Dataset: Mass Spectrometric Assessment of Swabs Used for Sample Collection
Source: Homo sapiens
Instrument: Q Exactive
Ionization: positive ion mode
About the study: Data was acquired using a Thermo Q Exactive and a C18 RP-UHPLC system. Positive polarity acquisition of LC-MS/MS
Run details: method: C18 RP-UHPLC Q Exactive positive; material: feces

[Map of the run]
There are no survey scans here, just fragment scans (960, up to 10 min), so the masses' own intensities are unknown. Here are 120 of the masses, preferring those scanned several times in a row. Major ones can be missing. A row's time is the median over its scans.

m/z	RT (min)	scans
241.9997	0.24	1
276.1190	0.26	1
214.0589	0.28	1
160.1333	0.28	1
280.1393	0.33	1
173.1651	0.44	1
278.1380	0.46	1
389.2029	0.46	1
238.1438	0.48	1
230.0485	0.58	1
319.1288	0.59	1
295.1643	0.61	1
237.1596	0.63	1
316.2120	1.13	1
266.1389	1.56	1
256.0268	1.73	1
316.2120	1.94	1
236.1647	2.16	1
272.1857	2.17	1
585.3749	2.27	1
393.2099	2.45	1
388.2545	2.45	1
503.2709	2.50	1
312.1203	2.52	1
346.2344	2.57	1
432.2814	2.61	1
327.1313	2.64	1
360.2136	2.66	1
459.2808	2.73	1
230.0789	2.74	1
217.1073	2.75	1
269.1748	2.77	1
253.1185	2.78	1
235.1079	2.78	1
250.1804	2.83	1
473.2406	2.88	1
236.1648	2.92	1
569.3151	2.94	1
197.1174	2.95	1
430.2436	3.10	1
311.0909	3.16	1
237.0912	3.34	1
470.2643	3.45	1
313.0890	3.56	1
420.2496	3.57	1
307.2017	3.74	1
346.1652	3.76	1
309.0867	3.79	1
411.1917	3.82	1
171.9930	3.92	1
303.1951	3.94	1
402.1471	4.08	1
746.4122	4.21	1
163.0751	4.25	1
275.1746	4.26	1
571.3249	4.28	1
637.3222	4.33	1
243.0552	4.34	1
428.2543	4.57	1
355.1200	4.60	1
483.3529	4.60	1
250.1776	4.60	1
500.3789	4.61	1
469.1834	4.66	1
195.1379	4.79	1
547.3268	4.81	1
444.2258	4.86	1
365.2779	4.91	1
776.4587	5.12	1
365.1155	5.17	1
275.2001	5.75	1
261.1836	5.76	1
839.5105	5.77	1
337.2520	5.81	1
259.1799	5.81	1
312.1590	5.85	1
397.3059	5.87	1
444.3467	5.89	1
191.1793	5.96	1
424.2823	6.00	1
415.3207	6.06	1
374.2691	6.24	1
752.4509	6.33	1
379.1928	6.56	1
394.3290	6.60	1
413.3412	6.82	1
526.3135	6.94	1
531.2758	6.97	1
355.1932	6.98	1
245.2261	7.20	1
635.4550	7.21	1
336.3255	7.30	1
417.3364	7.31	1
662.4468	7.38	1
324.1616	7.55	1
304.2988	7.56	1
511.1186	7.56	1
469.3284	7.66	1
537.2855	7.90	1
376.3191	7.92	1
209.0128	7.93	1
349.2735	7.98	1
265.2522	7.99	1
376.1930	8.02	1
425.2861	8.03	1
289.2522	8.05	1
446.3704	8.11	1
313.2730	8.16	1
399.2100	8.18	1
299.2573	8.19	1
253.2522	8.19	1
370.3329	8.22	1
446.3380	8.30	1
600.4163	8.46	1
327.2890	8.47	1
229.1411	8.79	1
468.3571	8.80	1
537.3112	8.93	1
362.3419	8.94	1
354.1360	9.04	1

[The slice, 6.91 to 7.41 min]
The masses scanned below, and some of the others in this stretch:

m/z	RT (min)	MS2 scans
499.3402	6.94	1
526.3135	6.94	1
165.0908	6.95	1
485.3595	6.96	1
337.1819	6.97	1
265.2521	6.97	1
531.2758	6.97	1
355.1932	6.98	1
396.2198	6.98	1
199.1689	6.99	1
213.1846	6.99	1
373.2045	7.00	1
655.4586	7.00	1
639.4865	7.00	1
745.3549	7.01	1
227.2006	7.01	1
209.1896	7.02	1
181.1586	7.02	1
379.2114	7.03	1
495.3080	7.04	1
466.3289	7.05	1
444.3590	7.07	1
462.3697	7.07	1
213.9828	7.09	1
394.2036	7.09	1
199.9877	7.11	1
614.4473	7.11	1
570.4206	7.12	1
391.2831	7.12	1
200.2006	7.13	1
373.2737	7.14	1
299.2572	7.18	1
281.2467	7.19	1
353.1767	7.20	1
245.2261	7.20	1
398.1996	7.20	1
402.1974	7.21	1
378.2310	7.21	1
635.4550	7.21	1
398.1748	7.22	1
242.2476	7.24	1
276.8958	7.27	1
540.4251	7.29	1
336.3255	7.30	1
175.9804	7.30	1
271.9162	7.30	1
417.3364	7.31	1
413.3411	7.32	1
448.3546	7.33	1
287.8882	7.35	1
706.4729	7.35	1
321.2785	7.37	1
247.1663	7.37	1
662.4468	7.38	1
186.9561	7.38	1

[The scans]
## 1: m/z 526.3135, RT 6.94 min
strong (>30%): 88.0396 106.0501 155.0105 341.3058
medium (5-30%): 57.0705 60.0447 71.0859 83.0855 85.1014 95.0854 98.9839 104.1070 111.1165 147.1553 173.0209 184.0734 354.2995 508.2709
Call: Tentatively the lipid LPS 18:0 (C24H48NO9P, [M+H]+). Estimated probability 0.67.
Peaks:
- 57.0705 = C4H9+
- 60.0447 = C2H6NO+
- 71.0859 = C5H11+
- 83.0855 = C6H11+
- 85.1014 = C6H13+
- 88.0396 = C3H6NO2+
- 95.0854 = C7H11+
- 98.9839 = H4O4P+
- 104.1070 = C5H14NO+
- 106.0501 = C3H8NO3+
- 111.1165 = C8H15+
- 155.0105 = C3H8O5P+
- 173.0209 = C3H10O6P+
- 184.0734 = C5H15NO4P+
- 341.3058 = C21H41O3+
- 354.2995 = C21H40NO3+

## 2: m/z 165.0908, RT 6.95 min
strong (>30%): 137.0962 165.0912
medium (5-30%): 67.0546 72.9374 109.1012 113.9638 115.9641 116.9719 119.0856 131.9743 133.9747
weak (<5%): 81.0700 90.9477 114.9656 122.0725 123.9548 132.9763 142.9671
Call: [M+H]+ of C10H12O2; a weak lead is Duroquinone, CC1=C(C)C(=O)C(C)=C(C)C1=O or something close to it.

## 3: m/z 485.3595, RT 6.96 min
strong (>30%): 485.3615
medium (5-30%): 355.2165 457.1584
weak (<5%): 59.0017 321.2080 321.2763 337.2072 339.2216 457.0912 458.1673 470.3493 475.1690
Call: Ion formula C29H50NaO4+; adduct and structure open. This ion alone may not settle the call.

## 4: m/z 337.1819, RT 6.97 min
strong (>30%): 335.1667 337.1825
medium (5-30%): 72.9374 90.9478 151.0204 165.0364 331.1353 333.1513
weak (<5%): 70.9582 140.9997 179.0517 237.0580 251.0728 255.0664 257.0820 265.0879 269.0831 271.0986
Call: Likely iron adduct ion: FeC18H33O2+. Estimated probability 0.58.

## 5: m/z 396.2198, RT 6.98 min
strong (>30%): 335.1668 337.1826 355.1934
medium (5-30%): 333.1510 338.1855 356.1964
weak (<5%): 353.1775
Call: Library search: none. Tentative formulas, best first: C21H34NO4S+ 0.78. If right, neutral C21H33NO4S, [M+H]+. Assuming C21H34NO4S+: peaks explained: 355.1934 C19H31O4S+, 353.1775 C19H29O4S+, 337.1826 C19H29O3S+, 335.1668 C19H27O3S+, 333.1510 C19H25O3S+.

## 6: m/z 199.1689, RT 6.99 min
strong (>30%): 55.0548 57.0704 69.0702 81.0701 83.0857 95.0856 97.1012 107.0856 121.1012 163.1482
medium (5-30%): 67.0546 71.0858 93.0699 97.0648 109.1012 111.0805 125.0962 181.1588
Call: Ion formula C12H23O2+; adduct and structure open. Estimated probability 1.00.
Peaks:
- 55.0548 = C4H7+
- 57.0704 = C4H9+
- 67.0546 = C5H7+
- 69.0702 = C5H9+
- 71.0858 = C5H11+
- 81.0701 = C6H9+
- 83.0857 = C6H11+
- 93.0699 = C7H9+
- 95.0856 = C7H11+
- 97.0648 = C6H9O+
- 97.1012 = C7H13+
- 107.0856 = C8H11+
- 109.1012 = C8H13+
- 111.0805 = C7H11O+
- 121.1012 = C9H13+
- 125.0962 = C8H13O+
- 163.1482 = C12H19+
- 181.1588 = C12H21O+

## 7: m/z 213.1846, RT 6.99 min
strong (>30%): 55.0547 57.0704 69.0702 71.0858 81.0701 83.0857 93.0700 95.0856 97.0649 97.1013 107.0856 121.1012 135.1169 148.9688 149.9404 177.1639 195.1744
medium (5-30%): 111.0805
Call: Ion formula C13H25O2+; adduct and structure open. Estimated probability 1.00.
Peaks:
- 55.0547 = C4H7+
- 57.0704 = C4H9+
- 69.0702 = C5H9+
- 71.0858 = C5H11+
- 81.0701 = C6H9+
- 83.0857 = C6H11+
- 93.0700 = C7H9+
- 95.0856 = C7H11+
- 97.0649 = C6H9O+
- 97.1013 = C7H13+
- 107.0856 = C8H11+
- 111.0805 = C7H11O+
- 135.1169 = C10H15+
- 177.1639 = C13H21+
- 195.1744 = C13H23O+
Possible structures (probability):
- 13-Hydroxytridecanoic acid, O=C(O)CCCCCCCCCCCCO as [M+H-H2O]+: 0.04
- delta-Tridecalactone, CCCCCCCCC1CCCC(=O)O1 as [M+H]+: 0.04
- 8-hydroxytridecanoic acid, CCCCCC(O)CCCCCCC(=O)O as [M+H-H2O]+: 0.03
- other: 0.89

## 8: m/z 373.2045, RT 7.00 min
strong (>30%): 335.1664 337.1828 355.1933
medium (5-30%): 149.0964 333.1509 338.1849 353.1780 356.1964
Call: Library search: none. Tentative formulas, best first: C20H26FN4O2+ 0.63; C19H33O5S+ 0.37. If right, neutral C20H25FN4O2, [M+H]+. Assuming C20H26FN4O2+: assigned ions: 355.1933 C20H24FN4O+, 337.1828 C20H22FN4+. Precursor loses H2O to 355.1933, 2 H2O to 337.1828.

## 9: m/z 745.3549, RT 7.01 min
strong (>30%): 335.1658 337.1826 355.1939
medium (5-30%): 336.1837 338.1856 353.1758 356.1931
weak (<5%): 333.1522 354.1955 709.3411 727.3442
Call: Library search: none. No confident formula.

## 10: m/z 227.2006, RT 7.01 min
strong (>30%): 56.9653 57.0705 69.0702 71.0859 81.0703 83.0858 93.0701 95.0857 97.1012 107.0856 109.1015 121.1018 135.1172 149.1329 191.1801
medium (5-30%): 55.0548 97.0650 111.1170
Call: Ion formula C14H27O2+; adduct and structure open. Estimated probability 1.00.
Peaks:
- 55.0548 = C4H7+
- 57.0705 = C4H9+
- 69.0702 = C5H9+
- 71.0859 = C5H11+
- 81.0703 = C6H9+
- 83.0858 = C6H11+
- 93.0701 = C7H9+
- 95.0857 = C7H11+
- 97.0650 = C6H9O+
- 97.1012 = C7H13+
- 107.0856 = C8H11+
- 109.1015 = C8H13+
- 111.1170 = C8H15+
- 121.1018 = C9H13+
- 149.1329 = C11H17+
- 191.1801 = C14H23+

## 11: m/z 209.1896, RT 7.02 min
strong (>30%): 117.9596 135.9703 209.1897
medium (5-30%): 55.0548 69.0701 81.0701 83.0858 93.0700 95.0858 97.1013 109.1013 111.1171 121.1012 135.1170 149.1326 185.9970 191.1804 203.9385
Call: Ion formula C14H25O+; adduct and structure open.

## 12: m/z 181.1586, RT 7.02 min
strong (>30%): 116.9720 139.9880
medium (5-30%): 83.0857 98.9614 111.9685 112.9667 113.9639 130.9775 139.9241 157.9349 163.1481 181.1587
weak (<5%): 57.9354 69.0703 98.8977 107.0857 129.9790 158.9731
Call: Ion formula C12H21O+; adduct and structure open. Some main peaks are unassigned, so the spectrum may be mixed.

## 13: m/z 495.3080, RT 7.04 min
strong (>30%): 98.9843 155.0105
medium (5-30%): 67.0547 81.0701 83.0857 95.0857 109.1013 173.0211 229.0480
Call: Ion C24H48O8P+, likely [M+H]+ of C24H47O8P; structure open. Estimated probability 0.99. Class: Glycerophospholipids.
Peaks:
- 67.0547 = C5H7+
- 81.0701 = C6H9+
- 83.0857 = C6H11+
- 95.0857 = C7H11+
- 98.9843 = H4O4P+
- 109.1013 = C8H13+
- 155.0105 = C3H8O5P+
- 173.0211 = C3H10O6P+
- 229.0480 = C6H14O7P+

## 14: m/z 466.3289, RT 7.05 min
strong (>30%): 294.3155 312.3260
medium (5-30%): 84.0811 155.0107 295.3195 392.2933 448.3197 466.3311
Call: Ion C23H49NO6P+, likely [M+H]+ of C23H48NO6P; structure open. Estimated probability 0.97. Class: Glycerophospholipids.
Peaks:
- 84.0811 = C5H10N+
- 155.0107 = C3H8O5P+
- 294.3155 = C20H40N+
- 312.3260 = C20H42NO+
- 392.2933 = C20H43NO4P+
- 448.3197 = C23H47NO5P+
- 466.3311 = C23H49NO6P+ precursor
Possible structures for C23H48NO6P [M+H]+ (probability):
- CCCCCCCCC=CCCCCCCCCNCCOP(=O)(O)OCC(O)CO (in silico): 0.09
- other: 0.91

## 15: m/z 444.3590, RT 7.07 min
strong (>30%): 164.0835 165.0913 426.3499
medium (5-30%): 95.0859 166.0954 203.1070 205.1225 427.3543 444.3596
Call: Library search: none. Tentative formulas, best first: C27H46N3O2+ 0.89. If right, neutral C27H45N3O2, [M+H]+. Assuming C27H46N3O2+: assigned ions: 426.3499 C27H44N3O+, 205.1225 C13H17O2+, 203.1070 C13H15O2+, 165.0913 C10H13O2+, 95.0859 C7H11+. Precursor loses H2O to 426.3499.

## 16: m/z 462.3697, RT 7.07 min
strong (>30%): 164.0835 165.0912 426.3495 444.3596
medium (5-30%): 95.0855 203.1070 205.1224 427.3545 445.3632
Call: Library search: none. Tentative formulas, best first: C27H48N3O3+ 0.70; C25H53NO4P+ 0.28. If right, neutral C27H47N3O3, [M+H]+. Assuming C27H48N3O3+: fragment formulas: 444.3596 C27H46N3O2+, 426.3495 C27H44N3O+, 205.1224 C13H17O2+, 203.1070 C13H15O2+, 165.0912 C10H13O2+, 95.0855 C7H11+. Precursor loses H2O to 444.3596, 2 H2O to 426.3495.

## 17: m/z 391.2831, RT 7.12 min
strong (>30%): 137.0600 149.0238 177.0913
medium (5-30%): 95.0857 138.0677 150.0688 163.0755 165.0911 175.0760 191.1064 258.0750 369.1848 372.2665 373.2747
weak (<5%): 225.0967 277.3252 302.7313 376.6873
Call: Ion formula C24H39O4+; adduct and structure open. Estimated probability 0.99.
Peaks:
- 95.0857 = C7H11+
- 137.0600 = C8H9O2+
- 149.0238 = C8H5O3+
- 163.0755 = C10H11O2+
- 165.0911 = C10H13O2+
- 175.0760 = C11H11O2+
- 177.0913 = C11H13O2+
- 191.1064 = C12H15O2+
- 373.2747 = C24H37O3+

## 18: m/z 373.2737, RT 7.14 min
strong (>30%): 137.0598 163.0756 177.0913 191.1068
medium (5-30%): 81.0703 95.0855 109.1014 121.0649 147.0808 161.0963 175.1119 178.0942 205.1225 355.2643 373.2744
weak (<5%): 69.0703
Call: Ion formula C24H37O3+; adduct and structure open. Estimated probability 0.99.
Peaks:
- 69.0703 = C5H9+
- 81.0703 = C6H9+
- 95.0855 = C7H11+
- 109.1014 = C8H13+
- 121.0649 = C8H9O+
- 137.0598 = C8H9O2+
- 147.0808 = C10H11O+
- 161.0963 = C11H13O+
- 163.0756 = C10H11O2+
- 175.1119 = C12H15O+
- 177.0913 = C11H13O2+
- 191.1068 = C12H15O2+
- 205.1225 = C13H17O2+
- 355.2643 = C24H35O2+
- 373.2744 = C24H37O3+ precursor

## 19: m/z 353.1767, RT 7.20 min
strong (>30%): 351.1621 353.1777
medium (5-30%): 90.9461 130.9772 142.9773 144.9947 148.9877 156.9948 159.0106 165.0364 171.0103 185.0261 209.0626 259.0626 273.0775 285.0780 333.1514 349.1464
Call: Likely iron adduct ion: FeC18H33O3+. Estimated probability 0.87.

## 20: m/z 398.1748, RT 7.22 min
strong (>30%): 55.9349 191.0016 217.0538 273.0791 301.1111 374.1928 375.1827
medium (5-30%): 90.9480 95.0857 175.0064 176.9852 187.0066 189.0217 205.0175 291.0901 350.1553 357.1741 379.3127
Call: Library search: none. No confident formula. By mass alone: 95.0857 C7H11+.

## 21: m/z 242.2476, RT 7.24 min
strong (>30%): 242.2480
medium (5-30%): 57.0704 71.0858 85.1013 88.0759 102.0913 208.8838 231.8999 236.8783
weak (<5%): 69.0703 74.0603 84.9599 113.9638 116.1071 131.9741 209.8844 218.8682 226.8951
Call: Ion C15H32NO+, likely [M+H]+ of C15H31NO; structure open. Estimated probability 0.97. Class: Fatty Acyls.
Peaks:
- 57.0704 = C4H9+
- 69.0703 = C5H9+
- 71.0858 = C5H11+
- 74.0603 = C3H8NO+
- 85.1013 = C6H13+
- 88.0759 = C4H10NO+
- 102.0913 = C5H12NO+
- 116.1071 = C6H14NO+
- 242.2480 = C15H32NO+ precursor
Possible structures for C15H31NO [M+H]+ (probability):
- Pentadecanamide, CCCCCCCCCCCCCCC(N)=O: 0.44
- other: 0.56

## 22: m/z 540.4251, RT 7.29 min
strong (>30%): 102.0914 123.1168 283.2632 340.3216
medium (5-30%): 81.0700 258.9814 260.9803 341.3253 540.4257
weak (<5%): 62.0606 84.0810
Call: Ion C31H58NO6+, likely [M+H]+ of C31H57NO6; structure open. Estimated probability 0.94. Class: Fatty Acyls.
Peaks:
- 62.0606 = C2H8NO+
- 81.0700 = C6H9+
- 84.0810 = C5H10N+
- 102.0914 = C5H12NO+
- 123.1168 = C9H15+
- 283.2632 = C18H35O2+
- 340.3216 = C21H42NO2+
- 540.4257 = C31H58NO6+ precursor
Possible structures for C31H57NO6 [M+H]+ (probability):
- CCCCCCCCCCCCCCCC(=O)OCCN1C(C)(C)CC(OC(=O)CCC(=O)O)CC1(C)C (in silico): 0.23
- other: 0.77

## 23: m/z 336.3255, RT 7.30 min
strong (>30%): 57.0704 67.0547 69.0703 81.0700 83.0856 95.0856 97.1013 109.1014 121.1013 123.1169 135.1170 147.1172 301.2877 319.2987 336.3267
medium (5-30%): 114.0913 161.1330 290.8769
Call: Tentatively the lipid FA 22:2 amide (C22H41NO, [M+H]+). Estimated probability 0.91.
Peaks:
- 57.0704 = C4H9+
- 67.0547 = C5H7+
- 69.0703 = C5H9+
- 81.0700 = C6H9+
- 83.0856 = C6H11+
- 95.0856 = C7H11+
- 97.1013 = C7H13+
- 109.1014 = C8H13+
- 114.0913 = C6H12NO+
- 121.1013 = C9H13+
- 123.1169 = C9H15+
- 135.1170 = C10H15+
- 147.1172 = C11H15+
- 161.1330 = C12H17+
- 301.2877 = C22H37+
- 319.2987 = C22H39O+
- 336.3267 = C22H42NO+ precursor

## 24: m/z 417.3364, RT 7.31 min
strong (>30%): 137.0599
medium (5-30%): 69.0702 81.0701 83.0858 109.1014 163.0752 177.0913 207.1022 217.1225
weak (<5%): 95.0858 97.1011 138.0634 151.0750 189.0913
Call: Ion formula C27H45O3+; adduct and structure open. Estimated probability 0.99.
Peaks:
- 69.0702 = C5H9+
- 81.0701 = C6H9+
- 83.0858 = C6H11+
- 95.0858 = C7H11+
- 97.1011 = C7H13+
- 109.1014 = C8H13+
- 137.0599 = C8H9O2+
- 151.0750 = C9H11O2+
- 163.0752 = C10H11O2+
- 177.0913 = C11H13O2+
- 189.0913 = C12H13O2+
- 207.1022 = C12H15O3+
- 217.1225 = C14H17O2+

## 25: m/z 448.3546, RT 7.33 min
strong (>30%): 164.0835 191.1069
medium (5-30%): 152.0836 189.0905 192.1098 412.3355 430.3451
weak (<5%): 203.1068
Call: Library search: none. Tentative formulas, best first: C24H51NO4P+ 0.53; C26H46N3O3+ 0.19. If right, neutral C24H50NO4P, [M+H]+. Precursor loses H2O to 430.3451.

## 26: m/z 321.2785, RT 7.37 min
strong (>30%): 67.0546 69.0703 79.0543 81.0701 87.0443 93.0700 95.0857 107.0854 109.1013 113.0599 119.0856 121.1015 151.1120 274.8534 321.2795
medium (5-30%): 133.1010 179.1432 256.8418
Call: Ion formula C21H37O2+; adduct and structure open. Estimated probability 0.99.
Peaks:
- 67.0546 = C5H7+
- 69.0703 = C5H9+
- 79.0543 = C6H7+
- 81.0701 = C6H9+
- 87.0443 = C4H7O2+
- 93.0700 = C7H9+
- 95.0857 = C7H11+
- 107.0854 = C8H11+
- 109.1013 = C8H13+
- 113.0599 = C6H9O2+
- 119.0856 = C9H11+
- 121.1015 = C9H13+
- 133.1010 = C10H13+
- 151.1120 = C10H15O+
- 179.1432 = C12H19O+
- 321.2795 = C21H37O2+ precursor

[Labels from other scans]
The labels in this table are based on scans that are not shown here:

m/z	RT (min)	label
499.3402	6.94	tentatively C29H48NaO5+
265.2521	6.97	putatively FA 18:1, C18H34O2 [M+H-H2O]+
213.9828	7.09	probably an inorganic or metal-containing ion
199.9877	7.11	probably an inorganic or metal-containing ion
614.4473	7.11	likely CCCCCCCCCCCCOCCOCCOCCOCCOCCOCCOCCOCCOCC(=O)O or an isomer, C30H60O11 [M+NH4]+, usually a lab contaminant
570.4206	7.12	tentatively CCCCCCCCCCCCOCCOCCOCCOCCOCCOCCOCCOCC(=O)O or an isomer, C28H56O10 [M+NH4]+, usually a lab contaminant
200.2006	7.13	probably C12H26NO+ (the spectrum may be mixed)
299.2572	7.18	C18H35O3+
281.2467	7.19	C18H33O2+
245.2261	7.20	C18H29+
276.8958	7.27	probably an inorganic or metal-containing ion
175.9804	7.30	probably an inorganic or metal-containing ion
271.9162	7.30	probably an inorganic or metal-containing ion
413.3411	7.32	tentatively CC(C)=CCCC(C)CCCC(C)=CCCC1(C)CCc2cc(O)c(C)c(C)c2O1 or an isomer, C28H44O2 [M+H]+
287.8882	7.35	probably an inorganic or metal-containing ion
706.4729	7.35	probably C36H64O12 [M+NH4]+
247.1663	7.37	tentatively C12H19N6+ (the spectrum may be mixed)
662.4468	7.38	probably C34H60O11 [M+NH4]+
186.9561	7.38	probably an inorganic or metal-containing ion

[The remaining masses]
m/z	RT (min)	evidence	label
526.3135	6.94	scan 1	tentatively LPS 18:0, C24H48NO9P [M+H]+
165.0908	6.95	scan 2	tentatively Duroquinone or an isomer, C10H12O2 [M+H]+
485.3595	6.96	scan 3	probably C29H50NaO4+
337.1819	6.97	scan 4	probably an iron adduct ion
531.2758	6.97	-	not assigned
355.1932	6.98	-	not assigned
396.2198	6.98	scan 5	not assigned
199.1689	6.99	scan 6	C12H23O2+
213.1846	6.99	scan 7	C13H25O2+
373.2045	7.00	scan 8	not assigned
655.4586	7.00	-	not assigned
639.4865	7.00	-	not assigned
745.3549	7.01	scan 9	not assigned
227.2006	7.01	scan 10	C14H27O2+
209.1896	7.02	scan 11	probably C14H25O+
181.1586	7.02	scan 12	probably C12H21O+ (the spectrum may be mixed)
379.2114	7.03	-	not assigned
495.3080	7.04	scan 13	probably C24H47O8P [M+H]+
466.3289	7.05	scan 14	probably C23H48NO6P [M+H]+
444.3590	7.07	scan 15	not assigned
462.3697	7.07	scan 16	not assigned
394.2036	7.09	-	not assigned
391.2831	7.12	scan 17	C24H39O4+
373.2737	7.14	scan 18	C24H37O3+
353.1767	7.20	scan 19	probably an iron adduct ion
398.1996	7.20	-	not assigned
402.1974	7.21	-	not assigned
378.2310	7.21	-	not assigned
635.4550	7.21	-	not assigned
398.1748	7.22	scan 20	not assigned
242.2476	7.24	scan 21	probably C15H31NO [M+H]+
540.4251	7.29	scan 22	probably C31H57NO6 [M+H]+
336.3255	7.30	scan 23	tentatively FA 22:2 amide, C22H41NO [M+H]+, usually a lab contaminant
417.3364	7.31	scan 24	C27H45O3+
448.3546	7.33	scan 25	not assigned
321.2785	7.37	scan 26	C21H37O2+